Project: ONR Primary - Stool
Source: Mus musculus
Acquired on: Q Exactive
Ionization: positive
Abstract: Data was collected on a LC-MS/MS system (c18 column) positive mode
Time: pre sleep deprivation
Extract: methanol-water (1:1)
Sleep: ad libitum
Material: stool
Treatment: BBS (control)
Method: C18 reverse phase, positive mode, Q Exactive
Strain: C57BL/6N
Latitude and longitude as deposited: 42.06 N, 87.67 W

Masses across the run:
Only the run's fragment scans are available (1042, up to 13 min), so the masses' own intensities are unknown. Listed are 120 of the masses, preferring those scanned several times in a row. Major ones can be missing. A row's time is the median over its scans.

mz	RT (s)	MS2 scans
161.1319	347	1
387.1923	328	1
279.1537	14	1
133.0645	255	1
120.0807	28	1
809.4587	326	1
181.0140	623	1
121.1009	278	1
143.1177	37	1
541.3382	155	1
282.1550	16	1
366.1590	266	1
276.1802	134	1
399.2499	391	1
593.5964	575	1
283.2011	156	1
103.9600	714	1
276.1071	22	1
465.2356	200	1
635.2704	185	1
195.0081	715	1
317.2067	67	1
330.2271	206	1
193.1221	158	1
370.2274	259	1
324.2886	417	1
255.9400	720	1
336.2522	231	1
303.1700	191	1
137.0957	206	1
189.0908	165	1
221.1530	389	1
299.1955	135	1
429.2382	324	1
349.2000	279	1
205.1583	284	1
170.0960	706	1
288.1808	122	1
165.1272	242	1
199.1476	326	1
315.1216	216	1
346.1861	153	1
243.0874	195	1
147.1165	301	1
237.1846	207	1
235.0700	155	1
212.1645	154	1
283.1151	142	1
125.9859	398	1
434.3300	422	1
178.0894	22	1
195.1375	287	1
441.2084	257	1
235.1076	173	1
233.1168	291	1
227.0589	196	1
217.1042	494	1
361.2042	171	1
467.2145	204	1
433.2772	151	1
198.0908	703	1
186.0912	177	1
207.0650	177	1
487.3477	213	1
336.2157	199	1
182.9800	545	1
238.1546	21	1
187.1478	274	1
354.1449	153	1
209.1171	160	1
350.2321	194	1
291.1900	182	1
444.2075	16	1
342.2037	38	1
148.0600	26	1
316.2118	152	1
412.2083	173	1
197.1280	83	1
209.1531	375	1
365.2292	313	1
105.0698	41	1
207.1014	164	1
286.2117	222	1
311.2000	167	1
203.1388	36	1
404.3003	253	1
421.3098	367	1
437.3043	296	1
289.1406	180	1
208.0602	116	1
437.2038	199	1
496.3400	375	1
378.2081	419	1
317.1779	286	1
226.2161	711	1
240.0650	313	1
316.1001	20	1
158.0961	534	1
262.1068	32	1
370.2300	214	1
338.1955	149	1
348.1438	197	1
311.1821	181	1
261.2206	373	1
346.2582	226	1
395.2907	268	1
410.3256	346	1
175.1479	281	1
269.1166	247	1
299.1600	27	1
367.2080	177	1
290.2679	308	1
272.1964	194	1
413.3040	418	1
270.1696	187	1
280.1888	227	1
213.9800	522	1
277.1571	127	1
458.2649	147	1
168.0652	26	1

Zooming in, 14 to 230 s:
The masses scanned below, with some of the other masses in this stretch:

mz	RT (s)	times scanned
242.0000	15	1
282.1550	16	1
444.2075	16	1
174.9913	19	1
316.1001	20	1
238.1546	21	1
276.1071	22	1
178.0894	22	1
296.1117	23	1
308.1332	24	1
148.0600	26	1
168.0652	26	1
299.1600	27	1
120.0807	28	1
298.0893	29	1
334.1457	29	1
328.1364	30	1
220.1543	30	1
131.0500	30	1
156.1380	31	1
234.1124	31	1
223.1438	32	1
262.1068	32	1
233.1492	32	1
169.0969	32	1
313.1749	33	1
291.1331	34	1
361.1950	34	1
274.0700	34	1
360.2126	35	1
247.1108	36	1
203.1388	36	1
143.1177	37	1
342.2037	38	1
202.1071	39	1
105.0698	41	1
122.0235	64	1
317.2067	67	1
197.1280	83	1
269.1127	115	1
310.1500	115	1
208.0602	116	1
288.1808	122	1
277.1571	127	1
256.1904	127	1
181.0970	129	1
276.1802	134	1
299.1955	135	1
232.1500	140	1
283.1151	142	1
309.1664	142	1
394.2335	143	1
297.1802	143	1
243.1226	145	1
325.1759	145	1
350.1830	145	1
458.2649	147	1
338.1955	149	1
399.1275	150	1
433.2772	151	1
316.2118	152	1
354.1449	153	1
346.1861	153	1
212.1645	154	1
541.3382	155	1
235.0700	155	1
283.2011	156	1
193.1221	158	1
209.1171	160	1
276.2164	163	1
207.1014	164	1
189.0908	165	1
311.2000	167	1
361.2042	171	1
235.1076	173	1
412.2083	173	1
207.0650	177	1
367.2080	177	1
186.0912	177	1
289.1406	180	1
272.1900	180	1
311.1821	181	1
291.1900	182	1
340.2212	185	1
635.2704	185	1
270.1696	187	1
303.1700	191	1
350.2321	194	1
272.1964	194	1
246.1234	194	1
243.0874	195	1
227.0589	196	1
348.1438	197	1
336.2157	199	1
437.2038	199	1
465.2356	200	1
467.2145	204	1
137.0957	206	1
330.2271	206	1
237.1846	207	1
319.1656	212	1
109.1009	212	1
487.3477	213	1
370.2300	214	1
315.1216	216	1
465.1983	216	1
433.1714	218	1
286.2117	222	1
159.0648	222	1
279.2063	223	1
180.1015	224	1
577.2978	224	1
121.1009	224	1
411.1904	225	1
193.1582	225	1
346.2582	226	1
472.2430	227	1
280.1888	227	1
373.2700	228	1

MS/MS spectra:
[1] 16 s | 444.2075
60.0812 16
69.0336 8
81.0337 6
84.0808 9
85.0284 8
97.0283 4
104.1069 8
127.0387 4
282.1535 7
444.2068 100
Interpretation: Ion formula C17H34NO12+; adduct and structure open. Confidence 0.95.

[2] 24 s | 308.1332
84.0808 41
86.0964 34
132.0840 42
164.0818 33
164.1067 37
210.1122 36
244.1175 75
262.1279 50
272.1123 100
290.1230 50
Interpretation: Likely formula C12H21NO8 ([M+H]+, ion C12H22NO8+). Confidence 0.97. Class: Carboxylic acids and derivatives.
Chance of each structure for C12H21NO8 [M+H]+: 0.14 CC(C)CC(NC(=O)C1OC(O)C(O)C(O)C1O)C(=O)O (in silico) | 0.03 CCC(C)C(NC(=O)C1OC(O)C(O)C(O)C1O)C(=O)O (in silico) | 0.83 something else

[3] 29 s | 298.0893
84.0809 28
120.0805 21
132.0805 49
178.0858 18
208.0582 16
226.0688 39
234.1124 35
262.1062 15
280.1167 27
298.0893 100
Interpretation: Ion formula probably C11H17NNaO7+. Confidence 0.65.
Chance of each structure for C11H17NO7 [M+Na]+: 0.30 CC(O)=NC1C2OCC(O2)C(O)C1OC(C)C(=O)O | 0.70 something else

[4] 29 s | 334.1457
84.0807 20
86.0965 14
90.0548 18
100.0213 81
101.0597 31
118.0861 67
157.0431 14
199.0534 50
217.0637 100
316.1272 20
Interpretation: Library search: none. No formula scored well. By mass alone: 118.0861 C5H12NO2+, 101.0597 C5H9O2+, 90.0548 C3H8NO2+, 86.0965 C5H12N+, 84.0807 C5H10N+.

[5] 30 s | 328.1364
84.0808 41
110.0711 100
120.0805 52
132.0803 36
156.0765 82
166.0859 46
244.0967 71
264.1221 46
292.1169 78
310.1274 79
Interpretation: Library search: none. No formula scored well. By mass alone: 156.0765 C6H10N3O2+, 132.0803 C9H10N+, 120.0805 C8H10N+, 110.0711 C5H8N3+, 84.0808 C5H10N+.

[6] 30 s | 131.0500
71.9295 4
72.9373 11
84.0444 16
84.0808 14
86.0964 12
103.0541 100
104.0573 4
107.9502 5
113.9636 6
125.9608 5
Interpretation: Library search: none. No formula scored well. Mass differences fit CO to 103.0541. By mass alone: 103.0541 C8H7+, 84.0808 C5H10N+.

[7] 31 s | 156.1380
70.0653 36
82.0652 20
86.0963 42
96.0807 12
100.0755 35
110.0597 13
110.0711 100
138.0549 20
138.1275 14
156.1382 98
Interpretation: Assigned ions: 100.0755 C5H10NO+, 86.0963 C5H12N+, 82.0652 C5H8N+, 70.0653 C4H8N+. Ion formula C9H18NO+; adduct and structure open. Confidence 0.96.

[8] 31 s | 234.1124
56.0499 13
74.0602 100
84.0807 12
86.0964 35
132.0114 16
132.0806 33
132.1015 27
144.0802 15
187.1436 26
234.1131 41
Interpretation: Ion formula probably C13H16NO3+. Confidence 0.52.

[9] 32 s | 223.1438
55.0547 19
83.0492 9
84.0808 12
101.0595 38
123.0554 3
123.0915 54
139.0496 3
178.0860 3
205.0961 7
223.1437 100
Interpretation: Ion formula probably C12H19N2O2+. Confidence 0.64.

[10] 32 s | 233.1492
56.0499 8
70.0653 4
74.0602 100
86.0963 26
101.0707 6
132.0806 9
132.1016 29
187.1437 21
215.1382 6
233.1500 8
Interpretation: Likely formula C10H20N2O4 ([M+H]+, ion C10H21N2O4+). Confidence 0.98. Class: Carboxylic acids and derivatives.

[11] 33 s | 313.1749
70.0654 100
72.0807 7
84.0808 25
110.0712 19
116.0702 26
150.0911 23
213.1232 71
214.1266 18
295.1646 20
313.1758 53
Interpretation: Fragments: 213.1232 C10H17N2O3+, 116.0702 C5H10NO2+, 84.0808 C5H10N+, 70.0654 C4H8N+. [M+H]+ of C15H24N2O5; a weak lead is CC(C)(C)OC(=O)N1CCCC1C(=O)N1CCCC1C(=O)O or something close to it. Confidence 0.59.

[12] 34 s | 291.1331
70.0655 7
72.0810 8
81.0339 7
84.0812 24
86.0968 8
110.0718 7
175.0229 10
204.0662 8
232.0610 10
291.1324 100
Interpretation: Likely formula C15H18N2O4 ([M+H]+, ion C15H19N2O4+). This scan alone may not settle the call. Confidence 0.72.

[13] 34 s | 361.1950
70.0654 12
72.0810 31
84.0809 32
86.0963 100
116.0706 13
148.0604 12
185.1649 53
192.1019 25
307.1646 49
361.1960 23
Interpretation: Likely formula C16H28N2O7 ([M+H]+, ion C16H29N2O7+). Confidence 0.83.

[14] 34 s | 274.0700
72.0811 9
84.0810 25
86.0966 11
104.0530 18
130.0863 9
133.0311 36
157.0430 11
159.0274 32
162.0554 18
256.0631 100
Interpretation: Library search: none. No formula scored well. By mass alone: 130.0863 C6H12NO2+, 86.0966 C5H12N+, 84.0810 C5H10N+, 72.0811 C4H10N+.

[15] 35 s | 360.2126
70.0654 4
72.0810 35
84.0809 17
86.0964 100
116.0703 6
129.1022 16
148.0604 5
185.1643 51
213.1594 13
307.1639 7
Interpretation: Likely formula C16H29N3O6 ([M+H]+, ion C16H30N3O6+). Confidence 0.98. Class: Polypeptides.
Chance of each structure for C16H29N3O6 [M+H]+: 0.06 Val-Ile-Glu, CCC(C)C(NC(=O)C(N)C(C)C)C(=O)NC(CCC(=O)O)C(=O)O | 0.04 Leu-Val-Glu, CC(C)CC(N)C(=O)NC(C(=O)NC(CCC(=O)O)C(=O)O)C(C)C | 0.04 Ile-Val-Glu, CCC(C)C(N)C(=O)NC(C(=O)NC(CCC(=O)O)C(=O)O)C(C)C | 0.86 something else

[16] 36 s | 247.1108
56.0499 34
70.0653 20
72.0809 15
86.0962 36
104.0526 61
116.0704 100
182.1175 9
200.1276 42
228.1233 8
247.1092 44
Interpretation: Likely Methionylproline, CSCCC(N)C(=O)N1CCCC1C(=O)O or a close isomer (C10H18N2O3S, [M+H]+). Confidence 0.75. Class: Carboxylic acids and derivatives.

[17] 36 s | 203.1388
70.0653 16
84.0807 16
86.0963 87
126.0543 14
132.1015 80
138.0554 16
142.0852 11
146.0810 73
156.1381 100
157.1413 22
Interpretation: Assigned product ions: 146.0810 C6H12NO3+, 132.1015 C6H14NO2+, 86.0963 C5H12N+, 84.0807 C5H10N+. Likely formula C9H18N2O3 ([M+H]+, ion C9H19N2O3+). Confidence 0.82. Class: Carboxylic acids and derivatives.
Chance of each structure for C9H18N2O3 [M+H]+: 0.06 Ala-Leu, CC(C)CC(NC(=O)C(C)N)C(=O)O | 0.05 2-(3-aminopropanoylamino)-3-methylpentanoic acid, CCC(C)C(NC(=O)CCN)C(=O)O | 0.04 Ala-Ile, CCC(C)C(NC(=O)C(C)N)C(=O)O | 0.85 something else

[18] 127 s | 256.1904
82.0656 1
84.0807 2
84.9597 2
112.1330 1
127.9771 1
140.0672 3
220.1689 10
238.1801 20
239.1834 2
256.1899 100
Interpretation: Assigned product ions: 238.1801 C14H24NO2+, 220.1689 C14H22NO+. Likely formula C14H25NO3 ([M+H]+, ion C14H26NO3+). Confidence 0.86.

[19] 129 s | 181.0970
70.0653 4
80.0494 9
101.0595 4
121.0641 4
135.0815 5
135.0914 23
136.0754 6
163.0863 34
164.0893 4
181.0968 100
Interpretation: Assigned product ions: 163.0863 C9H11N2O+, 136.0754 C8H10NO+, 135.0914 C8H11N2+, 121.0641 C8H9O+, 80.0494 C5H6N+, 70.0653 C4H8N+. Ion formula C9H13N2O2+; adduct and structure open. Confidence 0.99.

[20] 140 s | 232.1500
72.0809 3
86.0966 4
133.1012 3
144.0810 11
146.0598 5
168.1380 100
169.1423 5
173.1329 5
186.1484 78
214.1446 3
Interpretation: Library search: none. No formula scored well.

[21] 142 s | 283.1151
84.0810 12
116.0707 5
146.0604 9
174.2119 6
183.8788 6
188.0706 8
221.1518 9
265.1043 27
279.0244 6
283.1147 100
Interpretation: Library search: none. No formula scored well. Mass differences fit H2O to 265.1043. By mass alone: 116.0707 C5H10NO2+, 84.0810 C5H10N+.

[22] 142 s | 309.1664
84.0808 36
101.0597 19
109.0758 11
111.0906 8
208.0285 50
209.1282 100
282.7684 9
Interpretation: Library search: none. No formula scored well. By mass alone: 109.0758 C6H9N2+, 101.0597 C5H9O2+, 84.0808 C5H10N+.

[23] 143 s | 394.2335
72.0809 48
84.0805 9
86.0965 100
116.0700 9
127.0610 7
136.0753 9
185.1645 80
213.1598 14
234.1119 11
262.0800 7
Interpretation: Assigned ions: 185.1645 C10H21N2O+, 86.0965 C5H12N+. [M+H]+ of C20H31N3O5; a weak lead is Leu-Val-Tyr, CC(C)CC(N)C(=O)NC(C(=O)NC(Cc1ccc(O)cc1)C(=O)O)C(C)C or something close to it. Confidence 0.52. Class: Polypeptides.
Chance of each structure for C20H31N3O5 [M+H]+: 0.41 Leu-Val-Tyr, CC(C)CC(N)C(=O)NC(C(=O)NC(Cc1ccc(O)cc1)C(=O)O)C(C)C | 0.12 Ile-Val-Tyr, CCC(C)C(N)C(=O)NC(C(=O)NC(Cc1ccc(O)cc1)C(=O)O)C(C)C | 0.47 something else

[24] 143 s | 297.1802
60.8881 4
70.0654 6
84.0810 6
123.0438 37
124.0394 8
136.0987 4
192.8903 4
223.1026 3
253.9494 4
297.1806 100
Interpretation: Likely formula C15H24N2O4 ([M+H]+, ion C15H25N2O4+). Confidence 0.79.

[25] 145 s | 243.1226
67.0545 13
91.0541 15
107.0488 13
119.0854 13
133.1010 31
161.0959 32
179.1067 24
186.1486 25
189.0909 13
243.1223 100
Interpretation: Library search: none. No formula scored well. Mass differences fit 3 H2O to 189.0909, CH2O2 + H2O to 179.1067. By mass alone: 133.1010 C10H13+, 119.0854 C9H11+, 107.0488 C7H7O+, 91.0541 C7H7+, 67.0545 C5H7+.

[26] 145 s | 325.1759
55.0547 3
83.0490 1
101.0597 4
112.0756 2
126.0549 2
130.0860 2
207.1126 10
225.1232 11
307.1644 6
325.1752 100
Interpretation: Fragments: 307.1644 C16H23N2O4+, 225.1232 C11H17N2O3+, 207.1126 C11H15N2O2+. Ion formula probably C16H25N2O5+. Confidence 0.80.

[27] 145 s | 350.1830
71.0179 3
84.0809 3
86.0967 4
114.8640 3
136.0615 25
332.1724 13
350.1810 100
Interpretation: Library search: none. Formula candidates: C16H24N5O4+, score 0.31. Mass differences fit H2O to 332.1724. By mass alone: 136.0615 C5H6N5+, 86.0967 C5H12N+, 84.0809 C5H10N+.

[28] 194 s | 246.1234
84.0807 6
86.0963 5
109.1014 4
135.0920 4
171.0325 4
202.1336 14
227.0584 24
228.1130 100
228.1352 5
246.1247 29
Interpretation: Assigned product ions: 228.1130 C13H14N3O+, 202.1336 C12H16N3+, 84.0807 C5H10N+. Likely formula C13H15N3O2 ([M+H]+, ion C13H16N3O2+). Confidence 0.75.

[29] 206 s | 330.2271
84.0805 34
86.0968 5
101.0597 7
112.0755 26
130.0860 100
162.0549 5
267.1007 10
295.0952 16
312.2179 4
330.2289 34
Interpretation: Likely formula C17H31NO5 ([M+H]+, ion C17H32NO5+). Confidence 0.78.

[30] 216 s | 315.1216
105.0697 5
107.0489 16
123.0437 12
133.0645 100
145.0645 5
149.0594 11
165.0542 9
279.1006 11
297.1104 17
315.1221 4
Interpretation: Likely formula C18H18O5 ([M+H]+, ion C18H19O5+). Confidence 0.99.
Chance of each structure for C18H18O5 [M+H]+: 0.26 5-Hydroxyenterolactone, O=C1OCC(Cc2cccc(O)c2)C1Cc1cc(O)cc(O)c1 | 0.10 4'-Hydroxyenterolactone, O=C1OCC(Cc2ccc(O)c(O)c2)C1Cc1cccc(O)c1 | 0.08 4-Hydroxyenterolactone, O=C1OCC(Cc2cccc(O)c2)C1Cc1ccc(O)c(O)c1 | 0.04 6'-Hydroxyenterolactone, O=C1OCC(Cc2cc(O)ccc2O)C1Cc1cccc(O)c1 | 0.04 6-Hydroxyenterolactone, O=C1OCC(Cc2cccc(O)c2)C1Cc1cc(O)ccc1O | 0.48 something else

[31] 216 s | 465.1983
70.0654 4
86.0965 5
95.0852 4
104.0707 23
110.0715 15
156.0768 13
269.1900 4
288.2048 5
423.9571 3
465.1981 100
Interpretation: Likely formula C24H30N2O6 ([M+Na]+, ion C24H30N2NaO6+). Confidence 0.86. Class: Cinnamic acids and derivatives. Another ion of the same compound would help confirm this.

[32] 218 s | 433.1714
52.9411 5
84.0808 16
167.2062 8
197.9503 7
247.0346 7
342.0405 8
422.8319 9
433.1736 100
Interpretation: Ion formula probably C23H26N2NaO5+. This scan alone may not settle the call.

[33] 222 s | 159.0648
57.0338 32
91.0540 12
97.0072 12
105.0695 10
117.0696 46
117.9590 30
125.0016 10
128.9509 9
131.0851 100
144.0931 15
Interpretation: Ion formula probably C7H11O4+. This scan alone may not settle the call.

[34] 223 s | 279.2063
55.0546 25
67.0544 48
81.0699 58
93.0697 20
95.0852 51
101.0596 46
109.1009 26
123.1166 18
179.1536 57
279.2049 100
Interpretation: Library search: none. Formula candidates: C16H27N2O2+, score 0.65. If right, neutral C16H26N2O2, [M+H]+. By mass alone: 109.1009 C8H13+, 101.0596 C5H9O2+, 95.0852 C7H11+, 81.0699 C6H9+, 67.0544 C5H7+.

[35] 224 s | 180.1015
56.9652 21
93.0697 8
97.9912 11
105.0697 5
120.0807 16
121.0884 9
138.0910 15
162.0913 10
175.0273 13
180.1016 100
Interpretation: Ion formula C10H14NO2+; adduct and structure open. Confidence 0.90.

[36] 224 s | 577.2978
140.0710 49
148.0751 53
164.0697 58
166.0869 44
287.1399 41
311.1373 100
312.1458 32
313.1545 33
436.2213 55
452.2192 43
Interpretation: Ion formula probably C32H41N4O6+. Confidence 0.58.

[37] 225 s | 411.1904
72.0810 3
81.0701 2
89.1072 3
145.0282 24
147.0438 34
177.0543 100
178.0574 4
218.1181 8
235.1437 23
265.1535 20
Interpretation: Fragments: 265.1535 C14H21N2O3+, 235.1437 C13H19N2O2+, 218.1181 C13H16NO2+, 177.0543 C10H9O3+, 147.0438 C9H7O2+, 145.0282 C9H5O2+. Likely COc1cc(C=CC(=O)NCCCCNC(=O)C=Cc2ccc(O)cc2)ccc1O (C23H26N2O5, [M+H]+). Confidence 0.72.
Chance of each structure for C23H26N2O5 [M+H]+: 0.72 COc1cc(C=CC(=O)NCCCCNC(=O)C=Cc2ccc(O)cc2)ccc1O | 0.04 Coumaroyl feruloylputrescine, COc1cc(C=CC(=O)N(CCCCN)C(=O)C=Cc2ccc(O)cc2)ccc1O | 0.24 something else

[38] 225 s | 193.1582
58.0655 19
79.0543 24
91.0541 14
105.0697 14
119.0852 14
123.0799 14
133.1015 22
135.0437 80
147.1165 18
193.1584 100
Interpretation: Ion formula C13H21O+; adduct and structure open. Confidence 0.99.

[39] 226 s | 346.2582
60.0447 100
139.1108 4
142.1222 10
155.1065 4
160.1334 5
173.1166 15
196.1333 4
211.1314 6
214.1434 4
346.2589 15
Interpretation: Likely formula C18H35NO5 ([M+H]+, ion C18H36NO5+). This scan alone may not settle the call. Confidence 0.71.

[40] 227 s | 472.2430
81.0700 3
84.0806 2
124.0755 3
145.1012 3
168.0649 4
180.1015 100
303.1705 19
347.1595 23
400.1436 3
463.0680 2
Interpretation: Ion formula probably C25H34N3O6+. Another ion of the same compound would help confirm this. Confidence 0.79.

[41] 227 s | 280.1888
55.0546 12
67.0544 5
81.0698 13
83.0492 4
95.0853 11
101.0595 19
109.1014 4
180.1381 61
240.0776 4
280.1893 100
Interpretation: Ion formula probably C16H26NO3+. Confidence 0.78.

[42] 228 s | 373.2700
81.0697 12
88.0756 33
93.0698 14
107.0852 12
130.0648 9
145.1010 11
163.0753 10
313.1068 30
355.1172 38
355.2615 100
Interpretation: Ion formula probably C24H37O3+. Confidence 0.77.

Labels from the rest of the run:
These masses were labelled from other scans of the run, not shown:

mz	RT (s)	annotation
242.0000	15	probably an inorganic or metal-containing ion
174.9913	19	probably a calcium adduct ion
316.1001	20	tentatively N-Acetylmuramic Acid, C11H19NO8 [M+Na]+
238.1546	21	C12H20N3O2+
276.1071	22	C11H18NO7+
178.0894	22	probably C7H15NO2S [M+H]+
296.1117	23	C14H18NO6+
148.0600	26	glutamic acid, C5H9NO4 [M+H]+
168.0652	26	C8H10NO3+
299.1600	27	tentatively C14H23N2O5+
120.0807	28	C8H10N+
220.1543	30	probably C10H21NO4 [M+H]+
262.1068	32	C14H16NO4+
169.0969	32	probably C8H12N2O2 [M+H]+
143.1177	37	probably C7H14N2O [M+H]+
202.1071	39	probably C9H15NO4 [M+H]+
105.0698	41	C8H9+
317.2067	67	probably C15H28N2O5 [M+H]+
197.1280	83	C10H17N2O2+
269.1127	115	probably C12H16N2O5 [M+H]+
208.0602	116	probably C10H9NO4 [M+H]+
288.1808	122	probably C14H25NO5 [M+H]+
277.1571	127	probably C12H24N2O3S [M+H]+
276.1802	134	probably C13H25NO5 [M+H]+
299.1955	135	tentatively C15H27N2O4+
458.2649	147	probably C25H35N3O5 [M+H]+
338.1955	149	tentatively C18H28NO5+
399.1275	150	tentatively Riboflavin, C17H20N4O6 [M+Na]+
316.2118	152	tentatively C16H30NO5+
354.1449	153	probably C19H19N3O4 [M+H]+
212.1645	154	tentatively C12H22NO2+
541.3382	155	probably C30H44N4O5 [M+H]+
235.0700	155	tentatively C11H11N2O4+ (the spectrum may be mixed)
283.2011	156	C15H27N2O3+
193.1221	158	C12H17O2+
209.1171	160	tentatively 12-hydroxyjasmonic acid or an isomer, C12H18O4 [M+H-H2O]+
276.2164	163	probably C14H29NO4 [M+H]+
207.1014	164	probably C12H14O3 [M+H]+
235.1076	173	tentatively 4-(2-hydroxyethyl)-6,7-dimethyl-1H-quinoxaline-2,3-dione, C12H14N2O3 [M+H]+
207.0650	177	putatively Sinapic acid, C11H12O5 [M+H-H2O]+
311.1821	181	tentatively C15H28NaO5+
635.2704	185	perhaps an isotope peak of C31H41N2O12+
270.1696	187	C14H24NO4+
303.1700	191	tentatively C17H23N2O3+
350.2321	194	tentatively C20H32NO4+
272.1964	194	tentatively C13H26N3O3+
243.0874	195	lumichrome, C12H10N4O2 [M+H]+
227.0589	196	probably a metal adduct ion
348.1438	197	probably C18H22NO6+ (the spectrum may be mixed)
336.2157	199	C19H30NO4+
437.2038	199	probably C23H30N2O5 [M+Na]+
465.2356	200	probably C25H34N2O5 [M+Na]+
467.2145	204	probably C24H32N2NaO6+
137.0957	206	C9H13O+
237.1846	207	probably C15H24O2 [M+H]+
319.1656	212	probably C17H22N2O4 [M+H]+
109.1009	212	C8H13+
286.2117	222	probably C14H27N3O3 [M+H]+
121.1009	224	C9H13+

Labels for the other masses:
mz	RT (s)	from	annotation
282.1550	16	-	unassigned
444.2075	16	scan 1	C17H34NO12+
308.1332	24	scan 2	probably C12H21NO8 [M+H]+
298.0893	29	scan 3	tentatively C11H17NNaO7+
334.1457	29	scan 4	unassigned
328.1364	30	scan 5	unassigned
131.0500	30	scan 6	unassigned
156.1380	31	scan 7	C9H18NO+
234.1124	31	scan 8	tentatively C13H16NO3+
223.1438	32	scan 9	tentatively C12H19N2O2+
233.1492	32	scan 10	probably C10H20N2O4 [M+H]+
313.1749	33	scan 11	tentatively CC(C)(C)OC(=O)N1CCCC1C(=O)N1CCCC1C(=O)O or an isomer, C15H24N2O5 [M+H]+, usually a lab contaminant
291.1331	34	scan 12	probably C15H18N2O4 [M+H]+
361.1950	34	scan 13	probably C16H28N2O7 [M+H]+
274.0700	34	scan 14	unassigned
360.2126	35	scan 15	probably C16H29N3O6 [M+H]+
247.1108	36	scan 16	likely Methionylproline or an isomer, C10H18N2O3S [M+H]+
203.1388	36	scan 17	probably C9H18N2O3 [M+H]+
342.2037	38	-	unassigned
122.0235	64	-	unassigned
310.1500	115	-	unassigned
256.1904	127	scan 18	probably C14H25NO3 [M+H]+
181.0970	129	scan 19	C9H13N2O2+
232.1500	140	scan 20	unassigned
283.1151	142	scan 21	unassigned
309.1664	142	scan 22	unassigned
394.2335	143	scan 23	tentatively Leu-Val-Tyr or an isomer, C20H31N3O5 [M+H]+
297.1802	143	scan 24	probably C15H24N2O4 [M+H]+
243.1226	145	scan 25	unassigned
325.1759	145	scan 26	tentatively C16H25N2O5+
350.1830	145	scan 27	unassigned
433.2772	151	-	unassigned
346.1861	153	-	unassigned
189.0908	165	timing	probably [M+H-H2O]+ of the molecule that gives 207.1014 (C12H14O3)
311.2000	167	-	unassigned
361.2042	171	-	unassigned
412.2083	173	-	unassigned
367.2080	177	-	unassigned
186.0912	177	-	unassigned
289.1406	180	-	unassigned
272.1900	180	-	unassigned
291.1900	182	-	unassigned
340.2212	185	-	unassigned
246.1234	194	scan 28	probably C13H15N3O2 [M+H]+
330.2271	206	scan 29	probably C17H31NO5 [M+H]+
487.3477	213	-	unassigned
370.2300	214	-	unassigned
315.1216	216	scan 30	probably C18H18O5 [M+H]+
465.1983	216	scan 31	probably C24H30N2O6 [M+Na]+
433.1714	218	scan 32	tentatively C23H26N2NaO5+
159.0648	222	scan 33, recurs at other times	tentatively C7H11O4+ (perhaps background, or a peak's tail)
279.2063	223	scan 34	unassigned
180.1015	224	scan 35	C10H14NO2+
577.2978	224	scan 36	tentatively C32H41N4O6+
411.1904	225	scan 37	likely COc1cc(C=CC(=O)NCCCCNC(=O)C=Cc2ccc(O)cc2)ccc1O, C23H26N2O5 [M+H]+
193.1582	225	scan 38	C13H21O+
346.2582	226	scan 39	probably C18H35NO5 [M+H]+
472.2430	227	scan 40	tentatively C25H34N3O6+
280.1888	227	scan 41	tentatively C16H26NO3+
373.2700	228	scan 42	tentatively C24H37O3+

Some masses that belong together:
- At 164 s, 2 masses probably come from one molecule, C12H14O3: 207.1014 [M+H]+ and 189.0908 [M+H-H2O]+.